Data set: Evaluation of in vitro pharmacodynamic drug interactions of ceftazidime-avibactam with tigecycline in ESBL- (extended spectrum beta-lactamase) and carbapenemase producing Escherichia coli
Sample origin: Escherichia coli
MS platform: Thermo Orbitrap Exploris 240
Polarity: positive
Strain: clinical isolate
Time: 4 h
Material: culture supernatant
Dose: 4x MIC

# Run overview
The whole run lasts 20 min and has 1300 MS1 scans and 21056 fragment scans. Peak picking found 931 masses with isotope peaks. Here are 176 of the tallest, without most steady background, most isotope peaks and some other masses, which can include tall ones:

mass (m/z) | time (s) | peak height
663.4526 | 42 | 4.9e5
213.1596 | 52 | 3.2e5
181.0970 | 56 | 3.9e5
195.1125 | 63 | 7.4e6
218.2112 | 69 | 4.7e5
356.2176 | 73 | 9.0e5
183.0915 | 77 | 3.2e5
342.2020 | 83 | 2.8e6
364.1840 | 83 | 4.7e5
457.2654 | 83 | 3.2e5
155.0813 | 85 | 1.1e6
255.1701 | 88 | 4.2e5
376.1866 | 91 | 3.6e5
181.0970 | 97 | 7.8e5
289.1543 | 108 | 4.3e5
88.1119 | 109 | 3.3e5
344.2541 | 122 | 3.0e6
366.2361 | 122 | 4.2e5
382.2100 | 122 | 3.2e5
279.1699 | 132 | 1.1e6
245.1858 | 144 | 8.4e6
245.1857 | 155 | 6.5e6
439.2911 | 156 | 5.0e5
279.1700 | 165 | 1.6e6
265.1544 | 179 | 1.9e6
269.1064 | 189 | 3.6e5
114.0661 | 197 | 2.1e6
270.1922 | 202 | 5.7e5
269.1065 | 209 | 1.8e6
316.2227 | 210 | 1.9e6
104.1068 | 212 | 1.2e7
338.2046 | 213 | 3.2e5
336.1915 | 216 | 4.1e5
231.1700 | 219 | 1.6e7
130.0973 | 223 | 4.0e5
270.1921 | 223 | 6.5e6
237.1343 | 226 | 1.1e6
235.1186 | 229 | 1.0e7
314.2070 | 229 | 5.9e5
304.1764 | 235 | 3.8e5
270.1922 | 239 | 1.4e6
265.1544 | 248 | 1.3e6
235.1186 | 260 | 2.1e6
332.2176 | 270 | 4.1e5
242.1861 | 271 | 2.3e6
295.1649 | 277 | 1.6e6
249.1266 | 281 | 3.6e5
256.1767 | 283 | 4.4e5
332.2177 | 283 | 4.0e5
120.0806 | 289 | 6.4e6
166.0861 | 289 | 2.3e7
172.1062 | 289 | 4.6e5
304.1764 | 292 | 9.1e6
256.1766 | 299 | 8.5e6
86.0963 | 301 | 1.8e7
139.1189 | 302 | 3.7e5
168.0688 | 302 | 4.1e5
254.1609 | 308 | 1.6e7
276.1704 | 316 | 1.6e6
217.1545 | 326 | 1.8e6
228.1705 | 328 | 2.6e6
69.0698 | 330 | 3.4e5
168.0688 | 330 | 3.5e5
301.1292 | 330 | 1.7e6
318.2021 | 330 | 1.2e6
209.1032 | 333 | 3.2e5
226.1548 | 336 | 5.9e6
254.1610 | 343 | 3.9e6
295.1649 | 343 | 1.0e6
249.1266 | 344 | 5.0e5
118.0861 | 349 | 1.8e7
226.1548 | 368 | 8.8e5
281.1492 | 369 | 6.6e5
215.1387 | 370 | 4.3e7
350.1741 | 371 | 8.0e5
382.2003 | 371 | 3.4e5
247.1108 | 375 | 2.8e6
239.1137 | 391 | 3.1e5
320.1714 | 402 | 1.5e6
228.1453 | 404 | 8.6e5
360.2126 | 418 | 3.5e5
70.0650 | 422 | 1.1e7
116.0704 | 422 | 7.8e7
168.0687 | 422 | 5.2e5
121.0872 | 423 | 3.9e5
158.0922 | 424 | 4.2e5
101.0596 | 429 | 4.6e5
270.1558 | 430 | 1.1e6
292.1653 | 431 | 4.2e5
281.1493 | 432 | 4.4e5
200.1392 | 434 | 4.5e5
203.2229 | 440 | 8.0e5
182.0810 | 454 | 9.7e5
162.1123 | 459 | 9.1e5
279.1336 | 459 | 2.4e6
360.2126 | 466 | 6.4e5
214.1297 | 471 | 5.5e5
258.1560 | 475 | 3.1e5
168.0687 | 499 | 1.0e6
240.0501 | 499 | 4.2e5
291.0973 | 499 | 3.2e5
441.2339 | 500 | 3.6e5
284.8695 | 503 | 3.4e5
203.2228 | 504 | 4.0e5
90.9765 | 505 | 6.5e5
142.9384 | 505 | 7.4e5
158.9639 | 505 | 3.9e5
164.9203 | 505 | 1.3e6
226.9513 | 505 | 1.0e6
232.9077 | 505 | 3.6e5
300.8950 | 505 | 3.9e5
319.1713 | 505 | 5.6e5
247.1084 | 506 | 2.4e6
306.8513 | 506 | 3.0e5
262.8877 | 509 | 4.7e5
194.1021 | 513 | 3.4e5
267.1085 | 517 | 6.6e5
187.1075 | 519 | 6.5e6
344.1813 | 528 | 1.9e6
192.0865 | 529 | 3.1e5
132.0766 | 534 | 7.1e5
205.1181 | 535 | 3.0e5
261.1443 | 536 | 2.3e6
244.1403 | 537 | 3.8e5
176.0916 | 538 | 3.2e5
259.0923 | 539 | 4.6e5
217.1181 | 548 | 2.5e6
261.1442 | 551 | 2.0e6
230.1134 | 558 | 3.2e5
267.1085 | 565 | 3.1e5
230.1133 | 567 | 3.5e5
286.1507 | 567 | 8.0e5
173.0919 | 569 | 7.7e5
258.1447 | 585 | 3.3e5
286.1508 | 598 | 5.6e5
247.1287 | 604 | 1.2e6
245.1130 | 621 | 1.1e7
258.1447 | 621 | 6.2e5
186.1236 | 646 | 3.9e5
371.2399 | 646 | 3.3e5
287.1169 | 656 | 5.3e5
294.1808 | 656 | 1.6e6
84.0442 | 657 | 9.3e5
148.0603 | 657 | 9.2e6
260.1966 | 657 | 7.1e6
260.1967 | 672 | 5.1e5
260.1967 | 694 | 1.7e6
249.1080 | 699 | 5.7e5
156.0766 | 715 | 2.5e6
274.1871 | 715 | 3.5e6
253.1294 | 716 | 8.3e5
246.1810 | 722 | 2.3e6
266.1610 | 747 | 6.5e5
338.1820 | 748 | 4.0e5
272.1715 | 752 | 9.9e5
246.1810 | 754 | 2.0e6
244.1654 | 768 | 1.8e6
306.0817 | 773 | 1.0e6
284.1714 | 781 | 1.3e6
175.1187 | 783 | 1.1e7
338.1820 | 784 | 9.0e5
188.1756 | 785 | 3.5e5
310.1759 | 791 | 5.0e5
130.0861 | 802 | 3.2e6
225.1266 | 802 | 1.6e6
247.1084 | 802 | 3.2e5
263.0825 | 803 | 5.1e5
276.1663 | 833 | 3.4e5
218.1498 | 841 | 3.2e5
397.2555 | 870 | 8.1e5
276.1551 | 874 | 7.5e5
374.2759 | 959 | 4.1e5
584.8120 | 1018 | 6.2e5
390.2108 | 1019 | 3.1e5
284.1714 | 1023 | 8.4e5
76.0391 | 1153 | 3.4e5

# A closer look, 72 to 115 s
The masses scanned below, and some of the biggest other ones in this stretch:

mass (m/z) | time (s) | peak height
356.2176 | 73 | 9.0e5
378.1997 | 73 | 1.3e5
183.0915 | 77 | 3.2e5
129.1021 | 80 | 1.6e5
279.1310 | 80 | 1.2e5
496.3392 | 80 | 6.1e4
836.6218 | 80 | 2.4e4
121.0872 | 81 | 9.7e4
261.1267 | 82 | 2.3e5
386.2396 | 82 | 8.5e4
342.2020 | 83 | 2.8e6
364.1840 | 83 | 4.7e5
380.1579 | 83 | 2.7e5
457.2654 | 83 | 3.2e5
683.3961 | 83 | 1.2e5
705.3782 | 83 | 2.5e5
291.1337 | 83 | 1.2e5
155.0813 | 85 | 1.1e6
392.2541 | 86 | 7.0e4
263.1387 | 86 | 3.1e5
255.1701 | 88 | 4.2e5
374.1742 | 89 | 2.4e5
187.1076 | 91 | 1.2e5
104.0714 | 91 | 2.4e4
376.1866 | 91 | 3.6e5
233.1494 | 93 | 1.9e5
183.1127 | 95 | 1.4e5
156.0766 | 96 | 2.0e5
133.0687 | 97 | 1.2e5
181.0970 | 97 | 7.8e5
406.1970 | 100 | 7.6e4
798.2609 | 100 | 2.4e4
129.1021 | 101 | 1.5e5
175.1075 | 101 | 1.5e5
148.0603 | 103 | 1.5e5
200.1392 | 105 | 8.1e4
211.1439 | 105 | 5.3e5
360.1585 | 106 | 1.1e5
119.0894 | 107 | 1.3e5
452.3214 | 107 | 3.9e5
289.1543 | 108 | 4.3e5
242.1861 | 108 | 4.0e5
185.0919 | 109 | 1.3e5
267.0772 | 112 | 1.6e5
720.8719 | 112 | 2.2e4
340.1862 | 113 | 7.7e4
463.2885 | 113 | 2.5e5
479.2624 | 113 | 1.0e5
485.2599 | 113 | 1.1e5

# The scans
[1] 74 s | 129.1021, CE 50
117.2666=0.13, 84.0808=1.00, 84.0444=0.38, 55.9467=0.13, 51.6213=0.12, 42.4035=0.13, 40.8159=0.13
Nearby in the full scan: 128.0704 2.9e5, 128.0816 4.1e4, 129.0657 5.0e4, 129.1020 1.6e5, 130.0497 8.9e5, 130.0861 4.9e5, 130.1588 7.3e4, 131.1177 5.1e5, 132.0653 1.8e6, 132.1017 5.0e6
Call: Ion C6H13N2O+, likely [M+H]+ of C6H12N2O; structure open. Confidence 0.77. Likely class: Carboxylic acids and derivatives.
Peaks: 84.0808: C5H10N+ (loss of CH3NO) | 84.0444: C4H6NO+ (loss of C2H7N)
Chance of each structure for C6H12N2O [M+H]+: NC1CCCCNC1=O, p=13% | other, p=87%

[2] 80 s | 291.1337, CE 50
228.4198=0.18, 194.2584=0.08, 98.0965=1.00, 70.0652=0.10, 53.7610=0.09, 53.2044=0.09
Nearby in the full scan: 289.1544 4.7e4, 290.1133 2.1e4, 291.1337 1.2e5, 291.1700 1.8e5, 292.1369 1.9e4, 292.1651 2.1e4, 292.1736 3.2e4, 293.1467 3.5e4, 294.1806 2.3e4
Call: Ion C15H19N2O4+, likely [M+H]+ of C15H18N2O4; structure open. Confidence 0.87. The spectrum may be mixed.
Peaks: 98.0965: C6H12N+ | 70.0652: C4H8N+

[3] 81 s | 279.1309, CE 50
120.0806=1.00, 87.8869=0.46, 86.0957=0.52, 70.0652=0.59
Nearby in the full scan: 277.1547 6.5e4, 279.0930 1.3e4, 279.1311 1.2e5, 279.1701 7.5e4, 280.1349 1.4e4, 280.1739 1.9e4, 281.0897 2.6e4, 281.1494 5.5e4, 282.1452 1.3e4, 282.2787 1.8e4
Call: Ion C12H20N2NaO4+, likely [M+Na]+ of C12H20N2O4; structure open. Confidence 0.71. Likely class: Carboxylic acids and derivatives. This ion alone may not settle the call.
Peaks: 120.0806: C8H10N+ | 86.0957: C5H12N+ | 70.0652: C4H8N+

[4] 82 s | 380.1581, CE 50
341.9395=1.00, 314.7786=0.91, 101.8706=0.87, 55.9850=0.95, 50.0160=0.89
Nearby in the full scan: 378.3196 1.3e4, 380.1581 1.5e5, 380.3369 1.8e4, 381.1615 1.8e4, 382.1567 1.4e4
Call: Composition C16H27KN3O5+; not identified further. This ion alone may not settle the call. Some main peaks are unassigned, so the spectrum may be mixed.

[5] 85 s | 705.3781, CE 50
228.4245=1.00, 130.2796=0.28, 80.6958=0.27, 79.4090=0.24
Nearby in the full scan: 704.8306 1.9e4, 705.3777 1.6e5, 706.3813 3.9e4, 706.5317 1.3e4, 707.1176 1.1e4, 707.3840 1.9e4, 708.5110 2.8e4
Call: Composition C32H54N6NaO10+; not identified further. This ion alone may not settle the call. Some main peaks are unassigned, so the spectrum may be mixed.

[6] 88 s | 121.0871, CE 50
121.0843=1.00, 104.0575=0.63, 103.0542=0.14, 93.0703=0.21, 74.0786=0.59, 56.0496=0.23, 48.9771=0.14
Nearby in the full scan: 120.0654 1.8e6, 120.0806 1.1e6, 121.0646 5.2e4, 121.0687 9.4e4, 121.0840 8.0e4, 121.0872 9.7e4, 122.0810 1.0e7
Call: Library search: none. No formula scored well. Fragments with one fitting formula: 56.0496 C3H6N+. The spectrum may be mixed.

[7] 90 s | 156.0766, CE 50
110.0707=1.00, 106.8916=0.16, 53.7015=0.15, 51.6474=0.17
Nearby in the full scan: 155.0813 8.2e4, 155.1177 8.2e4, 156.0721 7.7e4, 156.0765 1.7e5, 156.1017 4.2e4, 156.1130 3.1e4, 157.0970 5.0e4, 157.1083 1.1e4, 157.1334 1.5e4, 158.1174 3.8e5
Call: Ion C6H10N3O2+, likely [M+H]+ of C6H9N3O2; structure open. This scan alone may not settle the call. Confidence 0.74.
Peaks: 110.0707: C5H8N3+ (loss of CH2O2)
Chance of each structure for C6H9N3O2 [M+H]+: histidine, NC(Cc1c[nH]cn1)C(=O)O, p=23% | Cc1ncc(N)n1CC(=O)O (in silico), p=3% | other, p=74%

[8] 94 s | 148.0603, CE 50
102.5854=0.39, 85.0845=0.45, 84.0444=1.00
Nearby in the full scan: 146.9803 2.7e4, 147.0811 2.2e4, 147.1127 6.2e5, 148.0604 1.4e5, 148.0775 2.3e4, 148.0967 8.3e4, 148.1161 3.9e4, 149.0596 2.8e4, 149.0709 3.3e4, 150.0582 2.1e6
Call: [M+H]+ of C5H9NO4; a weak lead is glutamic acid, NC(CCC(=O)O)C(=O)O or something close to it. Confidence 0.67. Likely class: Carboxylic acids and derivatives. The spectrum may be mixed.
Peaks: 84.0444: C4H6NO+ (loss of CH2O2 + H2O)
Chance of each structure for C5H9NO4 [M+H]+: glutamic acid, NC(CCC(=O)O)C(=O)O, p=38% | 5-Hydroxy-4-oxo-norvaline, NC(CC(=O)CO)C(=O)O, p=5% | 4,5-dihydroxypyrrolidine-2-carboxylic acid, O=C(O)C1CC(O)C(O)N1, p=3% | other, p=54%

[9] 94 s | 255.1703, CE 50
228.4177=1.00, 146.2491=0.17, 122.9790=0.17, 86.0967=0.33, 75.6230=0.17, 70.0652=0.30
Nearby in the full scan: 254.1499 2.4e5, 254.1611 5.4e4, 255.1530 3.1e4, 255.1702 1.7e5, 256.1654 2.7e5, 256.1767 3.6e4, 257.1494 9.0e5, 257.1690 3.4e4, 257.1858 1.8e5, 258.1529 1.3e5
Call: Composition C13H23N2O3+; not identified further. This scan alone may not settle the call. Some main peaks are unassigned, so the spectrum may be mixed.

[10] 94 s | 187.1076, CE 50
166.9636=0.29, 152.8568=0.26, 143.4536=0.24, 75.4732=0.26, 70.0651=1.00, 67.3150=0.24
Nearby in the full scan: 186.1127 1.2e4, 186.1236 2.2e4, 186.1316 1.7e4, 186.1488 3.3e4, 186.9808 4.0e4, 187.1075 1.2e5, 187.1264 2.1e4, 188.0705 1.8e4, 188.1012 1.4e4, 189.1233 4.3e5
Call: Best ion formula, uncertain: C8H15N2O3+. Some main peaks are unassigned, so the spectrum may be mixed.

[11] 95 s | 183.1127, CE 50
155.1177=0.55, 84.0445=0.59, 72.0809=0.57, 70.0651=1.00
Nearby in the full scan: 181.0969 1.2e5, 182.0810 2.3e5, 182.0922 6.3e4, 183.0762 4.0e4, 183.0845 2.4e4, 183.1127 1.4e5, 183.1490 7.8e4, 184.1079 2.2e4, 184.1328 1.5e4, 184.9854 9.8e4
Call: Ion C9H15N2O2+, likely [M+H]+ of C9H14N2O2; structure open. Confidence 0.85. The spectrum may be mixed.
Peaks: 155.1177: C8H15N2O+ (loss of CO) | 84.0445: C4H6NO+ (loss of C5H9NO) | 72.0809: C4H10N+ | 70.0651: C4H8N+

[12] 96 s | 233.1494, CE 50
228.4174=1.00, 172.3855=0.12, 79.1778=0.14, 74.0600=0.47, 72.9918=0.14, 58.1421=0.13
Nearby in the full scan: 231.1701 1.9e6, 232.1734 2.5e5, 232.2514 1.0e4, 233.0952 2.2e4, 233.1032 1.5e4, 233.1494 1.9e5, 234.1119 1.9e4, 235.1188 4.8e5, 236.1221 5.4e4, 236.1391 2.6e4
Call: Composition C10H21N2O4+; not identified further. This scan alone may not settle the call. Some main peaks are unassigned, so the spectrum may be mixed.

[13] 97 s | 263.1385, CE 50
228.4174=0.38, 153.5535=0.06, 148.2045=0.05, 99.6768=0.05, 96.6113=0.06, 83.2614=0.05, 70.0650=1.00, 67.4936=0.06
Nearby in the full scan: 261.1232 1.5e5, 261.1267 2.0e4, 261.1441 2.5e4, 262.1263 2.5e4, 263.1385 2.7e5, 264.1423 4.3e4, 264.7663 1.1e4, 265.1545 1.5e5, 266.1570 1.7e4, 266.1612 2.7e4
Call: Ion C14H19N2O3+, likely [M+H]+ of C14H18N2O3; structure open. This scan alone may not settle the call. Confidence 0.83.
Peaks: 70.0650: C4H8N+
Chance of each structure for C14H18N2O3 [M+H]+: Prolylyphenylalanine, O=C(O)C(Cc1ccccc1)NC(=O)C1CCCN1, p=24% | other, p=76%

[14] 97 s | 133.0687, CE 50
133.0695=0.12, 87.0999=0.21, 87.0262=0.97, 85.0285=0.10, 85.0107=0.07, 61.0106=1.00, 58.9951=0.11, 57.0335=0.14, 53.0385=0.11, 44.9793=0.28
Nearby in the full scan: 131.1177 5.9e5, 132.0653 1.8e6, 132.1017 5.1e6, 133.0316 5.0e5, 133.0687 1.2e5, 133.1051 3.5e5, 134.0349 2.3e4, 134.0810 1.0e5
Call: Composition C5H10NO3+; not identified further. What was isolated is the M+1 isotope of that ion. The spectrum may be mixed.

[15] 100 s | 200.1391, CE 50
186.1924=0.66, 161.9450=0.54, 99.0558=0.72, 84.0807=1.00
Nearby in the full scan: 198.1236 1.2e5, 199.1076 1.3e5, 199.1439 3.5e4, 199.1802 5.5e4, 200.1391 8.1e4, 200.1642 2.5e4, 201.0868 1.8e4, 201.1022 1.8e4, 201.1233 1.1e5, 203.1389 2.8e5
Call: Best ion formula, uncertain: C9H18N3O2+. Confidence 0.78.
Peaks: 99.0558: C4H7N2O+ | 84.0807: C5H10N+

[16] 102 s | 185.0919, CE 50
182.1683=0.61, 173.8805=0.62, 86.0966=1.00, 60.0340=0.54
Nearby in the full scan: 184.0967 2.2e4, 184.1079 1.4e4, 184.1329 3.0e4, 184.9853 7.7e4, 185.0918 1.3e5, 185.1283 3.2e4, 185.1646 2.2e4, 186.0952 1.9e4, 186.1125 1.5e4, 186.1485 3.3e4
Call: Best ion formula, uncertain: C8H13N2O3+. Some main peaks are unassigned, so the spectrum may be mixed. The spectrum may be mixed.

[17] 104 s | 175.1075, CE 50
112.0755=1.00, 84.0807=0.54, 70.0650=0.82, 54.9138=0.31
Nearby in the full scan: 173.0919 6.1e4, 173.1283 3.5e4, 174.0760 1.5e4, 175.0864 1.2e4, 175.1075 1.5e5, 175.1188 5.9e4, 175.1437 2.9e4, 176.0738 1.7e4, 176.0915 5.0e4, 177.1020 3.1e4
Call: Ion C7H15N2O3+, likely [M+H]+ of C7H14N2O3; structure open. Confidence 0.89. Likely class: Carboxylic acids and derivatives.
Peaks: 112.0755: C6H10NO+ (loss of CH5NO2) | 84.0807: C5H10N+ (loss of C2H5NO3) | 70.0650: C4H8N+

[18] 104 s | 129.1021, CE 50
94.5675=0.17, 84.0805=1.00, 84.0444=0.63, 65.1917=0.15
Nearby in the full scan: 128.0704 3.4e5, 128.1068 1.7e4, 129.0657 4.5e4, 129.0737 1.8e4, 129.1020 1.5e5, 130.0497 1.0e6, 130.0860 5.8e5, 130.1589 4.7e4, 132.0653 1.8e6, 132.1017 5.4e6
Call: Ion C6H13N2O+, likely [M+H]+ of C6H12N2O; structure open. Confidence 0.70.
Peaks: 84.0805: C5H10N+ (loss of CH3NO) | 84.0444: C4H6NO+ (loss of C2H7N)

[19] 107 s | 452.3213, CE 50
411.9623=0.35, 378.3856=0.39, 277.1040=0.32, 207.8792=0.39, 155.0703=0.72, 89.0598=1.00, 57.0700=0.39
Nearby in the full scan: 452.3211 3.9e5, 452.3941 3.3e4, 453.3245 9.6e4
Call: [M+NH4]+ of C22H42O8; a weak lead is Bis[2-(2-butoxyethoxy)ethyl] hexandioate, CCCCOCCOCCOC(=O)CCCCC(=O)OCCOCCOCCCC or something close to it. Confidence 0.56.
Peaks: 155.0703: C8H11O3+ | 89.0598: C4H9O2+ | 57.0700: C4H9+
Chance of each structure for C22H42O8 [M+NH4]+: Bis[2-(2-butoxyethoxy)ethyl] hexandioate, CCCCOCCOCCOC(=O)CCCCC(=O)OCCOCCOCCCC, p=28% | other, p=72%

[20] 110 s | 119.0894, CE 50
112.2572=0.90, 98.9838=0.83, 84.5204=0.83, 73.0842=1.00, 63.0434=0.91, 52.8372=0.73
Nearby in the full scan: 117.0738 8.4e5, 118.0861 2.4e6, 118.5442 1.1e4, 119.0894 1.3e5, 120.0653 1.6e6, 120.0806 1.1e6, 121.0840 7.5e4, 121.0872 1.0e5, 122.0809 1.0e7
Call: Best ion formula, uncertain: C5H12NO2+. What was isolated is the M+1 isotope of that ion.

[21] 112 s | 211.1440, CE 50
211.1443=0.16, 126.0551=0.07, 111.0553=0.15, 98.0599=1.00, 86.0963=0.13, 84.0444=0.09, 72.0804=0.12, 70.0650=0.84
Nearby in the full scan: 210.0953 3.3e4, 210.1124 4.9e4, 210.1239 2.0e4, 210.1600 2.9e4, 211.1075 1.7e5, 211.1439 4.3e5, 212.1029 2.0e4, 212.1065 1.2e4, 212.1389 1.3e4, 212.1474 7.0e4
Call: Composition C11H19N2O2+; not identified further. Confidence 1.00. Likely class: Carboxylic acids and derivatives.
Peaks: 211.1443: C11H19N2O2+ (precursor) | 126.0551: C6H8NO2+ (loss of C5H11N) | 111.0553: C5H7N2O+ | 98.0599: C5H8NO+ | 86.0963: C5H12N+ | 84.0444: C4H6NO+ | 72.0804: C4H10N+ | 70.0650: C4H8N+

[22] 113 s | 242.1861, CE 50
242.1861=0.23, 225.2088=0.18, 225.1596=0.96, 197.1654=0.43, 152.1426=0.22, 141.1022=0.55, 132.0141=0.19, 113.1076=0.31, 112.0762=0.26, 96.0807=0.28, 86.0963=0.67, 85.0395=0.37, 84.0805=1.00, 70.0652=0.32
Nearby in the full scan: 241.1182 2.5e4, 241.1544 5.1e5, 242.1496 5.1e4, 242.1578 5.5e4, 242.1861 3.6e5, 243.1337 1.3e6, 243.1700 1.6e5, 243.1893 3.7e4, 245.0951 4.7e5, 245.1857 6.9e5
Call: Composition C12H24N3O2+; not identified further. Confidence 0.98.
Peaks: 242.1861: C12H24N3O2+ (precursor) | 225.1596: C12H21N2O2+ (loss of NH3) | 197.1654: C11H21N2O+ (loss of CH3NO) | 152.1426: C10H18N+ (loss of C2H6N2O2) | 141.1022: C7H13N2O+ | 113.1076: C6H13N2+ | 112.0762: C6H10NO+ | 96.0807: C6H10N+ | 86.0963: C5H12N+ | 85.0395: C3H5N2O+ | 84.0805: C5H10N+ | 70.0652: C4H8N+

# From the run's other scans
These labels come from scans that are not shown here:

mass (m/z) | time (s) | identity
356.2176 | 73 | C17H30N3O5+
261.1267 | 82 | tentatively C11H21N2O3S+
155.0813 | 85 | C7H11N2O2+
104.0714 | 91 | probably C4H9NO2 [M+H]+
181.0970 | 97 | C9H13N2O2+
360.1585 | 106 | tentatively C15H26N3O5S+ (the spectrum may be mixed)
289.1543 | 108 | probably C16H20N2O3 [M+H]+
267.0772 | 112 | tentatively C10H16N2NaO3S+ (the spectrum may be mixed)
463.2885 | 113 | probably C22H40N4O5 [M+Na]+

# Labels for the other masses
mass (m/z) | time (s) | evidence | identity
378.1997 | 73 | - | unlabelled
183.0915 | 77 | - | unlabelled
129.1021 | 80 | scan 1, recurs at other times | probably C6H12N2O [M+H]+ (perhaps background, or a peak's tail)
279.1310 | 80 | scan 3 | probably C12H20N2O4 [M+Na]+
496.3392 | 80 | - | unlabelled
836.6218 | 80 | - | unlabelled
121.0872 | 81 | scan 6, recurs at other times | unlabelled (perhaps background, or a peak's tail)
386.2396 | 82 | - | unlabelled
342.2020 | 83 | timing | probably [M+H]+ of the molecule that gives 380.1579 (C16H27N3O5)
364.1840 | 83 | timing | probably [M+Na]+ of the molecule that gives 380.1579 (C16H27N3O5)
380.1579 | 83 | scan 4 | probably C16H27KN3O5+ (the spectrum may be mixed), which with 342.2020, 364.1840 and 683.3961 fits [M+K]+ of C16H27N3O5
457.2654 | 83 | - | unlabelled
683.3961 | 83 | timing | probably [2M+H]+ of the molecule that gives 380.1579 (C16H27N3O5)
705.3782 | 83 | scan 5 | probably C32H54N6NaO10+ (the spectrum may be mixed)
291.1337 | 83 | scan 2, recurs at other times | probably C15H18N2O4 [M+H]+ (the spectrum may be mixed) (perhaps background, or a peak's tail)
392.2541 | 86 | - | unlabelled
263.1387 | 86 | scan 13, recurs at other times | probably C14H18N2O3 [M+H]+ (perhaps background, or a peak's tail)
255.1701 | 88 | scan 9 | probably C13H23N2O3+ (the spectrum may be mixed)
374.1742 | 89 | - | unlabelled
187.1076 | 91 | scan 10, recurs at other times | tentatively C8H15N2O3+ (the spectrum may be mixed) (perhaps background, or a peak's tail)
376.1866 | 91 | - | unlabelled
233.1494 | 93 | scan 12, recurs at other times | probably C10H21N2O4+ (the spectrum may be mixed) (perhaps background, or a peak's tail)
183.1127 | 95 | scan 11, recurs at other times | probably C9H14N2O2 [M+H]+ (the spectrum may be mixed) (perhaps background, or a peak's tail)
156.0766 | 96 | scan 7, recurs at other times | probably C6H9N3O2 [M+H]+ (perhaps background, or a peak's tail)
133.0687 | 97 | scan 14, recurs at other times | perhaps an isotope peak of C5H10NO3+ (perhaps background, or a peak's tail)
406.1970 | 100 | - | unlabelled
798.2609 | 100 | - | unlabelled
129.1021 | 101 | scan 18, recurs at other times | probably C6H12N2O [M+H]+ (perhaps background, or a peak's tail)
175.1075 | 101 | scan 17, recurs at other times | probably C7H14N2O3 [M+H]+ (perhaps background, or a peak's tail)
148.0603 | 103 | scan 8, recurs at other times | tentatively glutamic acid or an isomer, C5H9NO4 [M+H]+ (the spectrum may be mixed) (perhaps background, or a peak's tail)
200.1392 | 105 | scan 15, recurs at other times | tentatively C9H18N3O2+ (perhaps background, or a peak's tail)
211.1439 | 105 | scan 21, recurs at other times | C11H19N2O2+ (perhaps background, or a peak's tail)
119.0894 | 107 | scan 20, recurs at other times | perhaps an isotope peak of C5H12NO2+ (perhaps background, or a peak's tail)
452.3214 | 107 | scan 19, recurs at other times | tentatively Bis[2-(2-butoxyethoxy)ethyl] hexandioate or an isomer, C22H42O8 [M+NH4]+, usually a lab contaminant (perhaps background, or a peak's tail)
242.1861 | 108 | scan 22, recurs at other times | C12H24N3O2+ (perhaps background, or a peak's tail)
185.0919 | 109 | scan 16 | tentatively C8H13N2O3+ (the spectrum may be mixed)
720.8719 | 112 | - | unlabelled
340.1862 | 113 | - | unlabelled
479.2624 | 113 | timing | probably [M+K]+ of the molecule that gives 463.2885 (C22H40N4O5)
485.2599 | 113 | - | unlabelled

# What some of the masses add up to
- At 83 s, 4 masses probably come from one molecule, C16H27N3O5: 380.1579 [M+K]+, 342.2020 [M+H]+, 364.1840 [M+Na]+ and 683.3961 [2M+H]+.
- At 113 s, 2 masses probably come from one molecule, C22H40N4O5: 463.2885 [M+Na]+ and 479.2624 [M+K]+.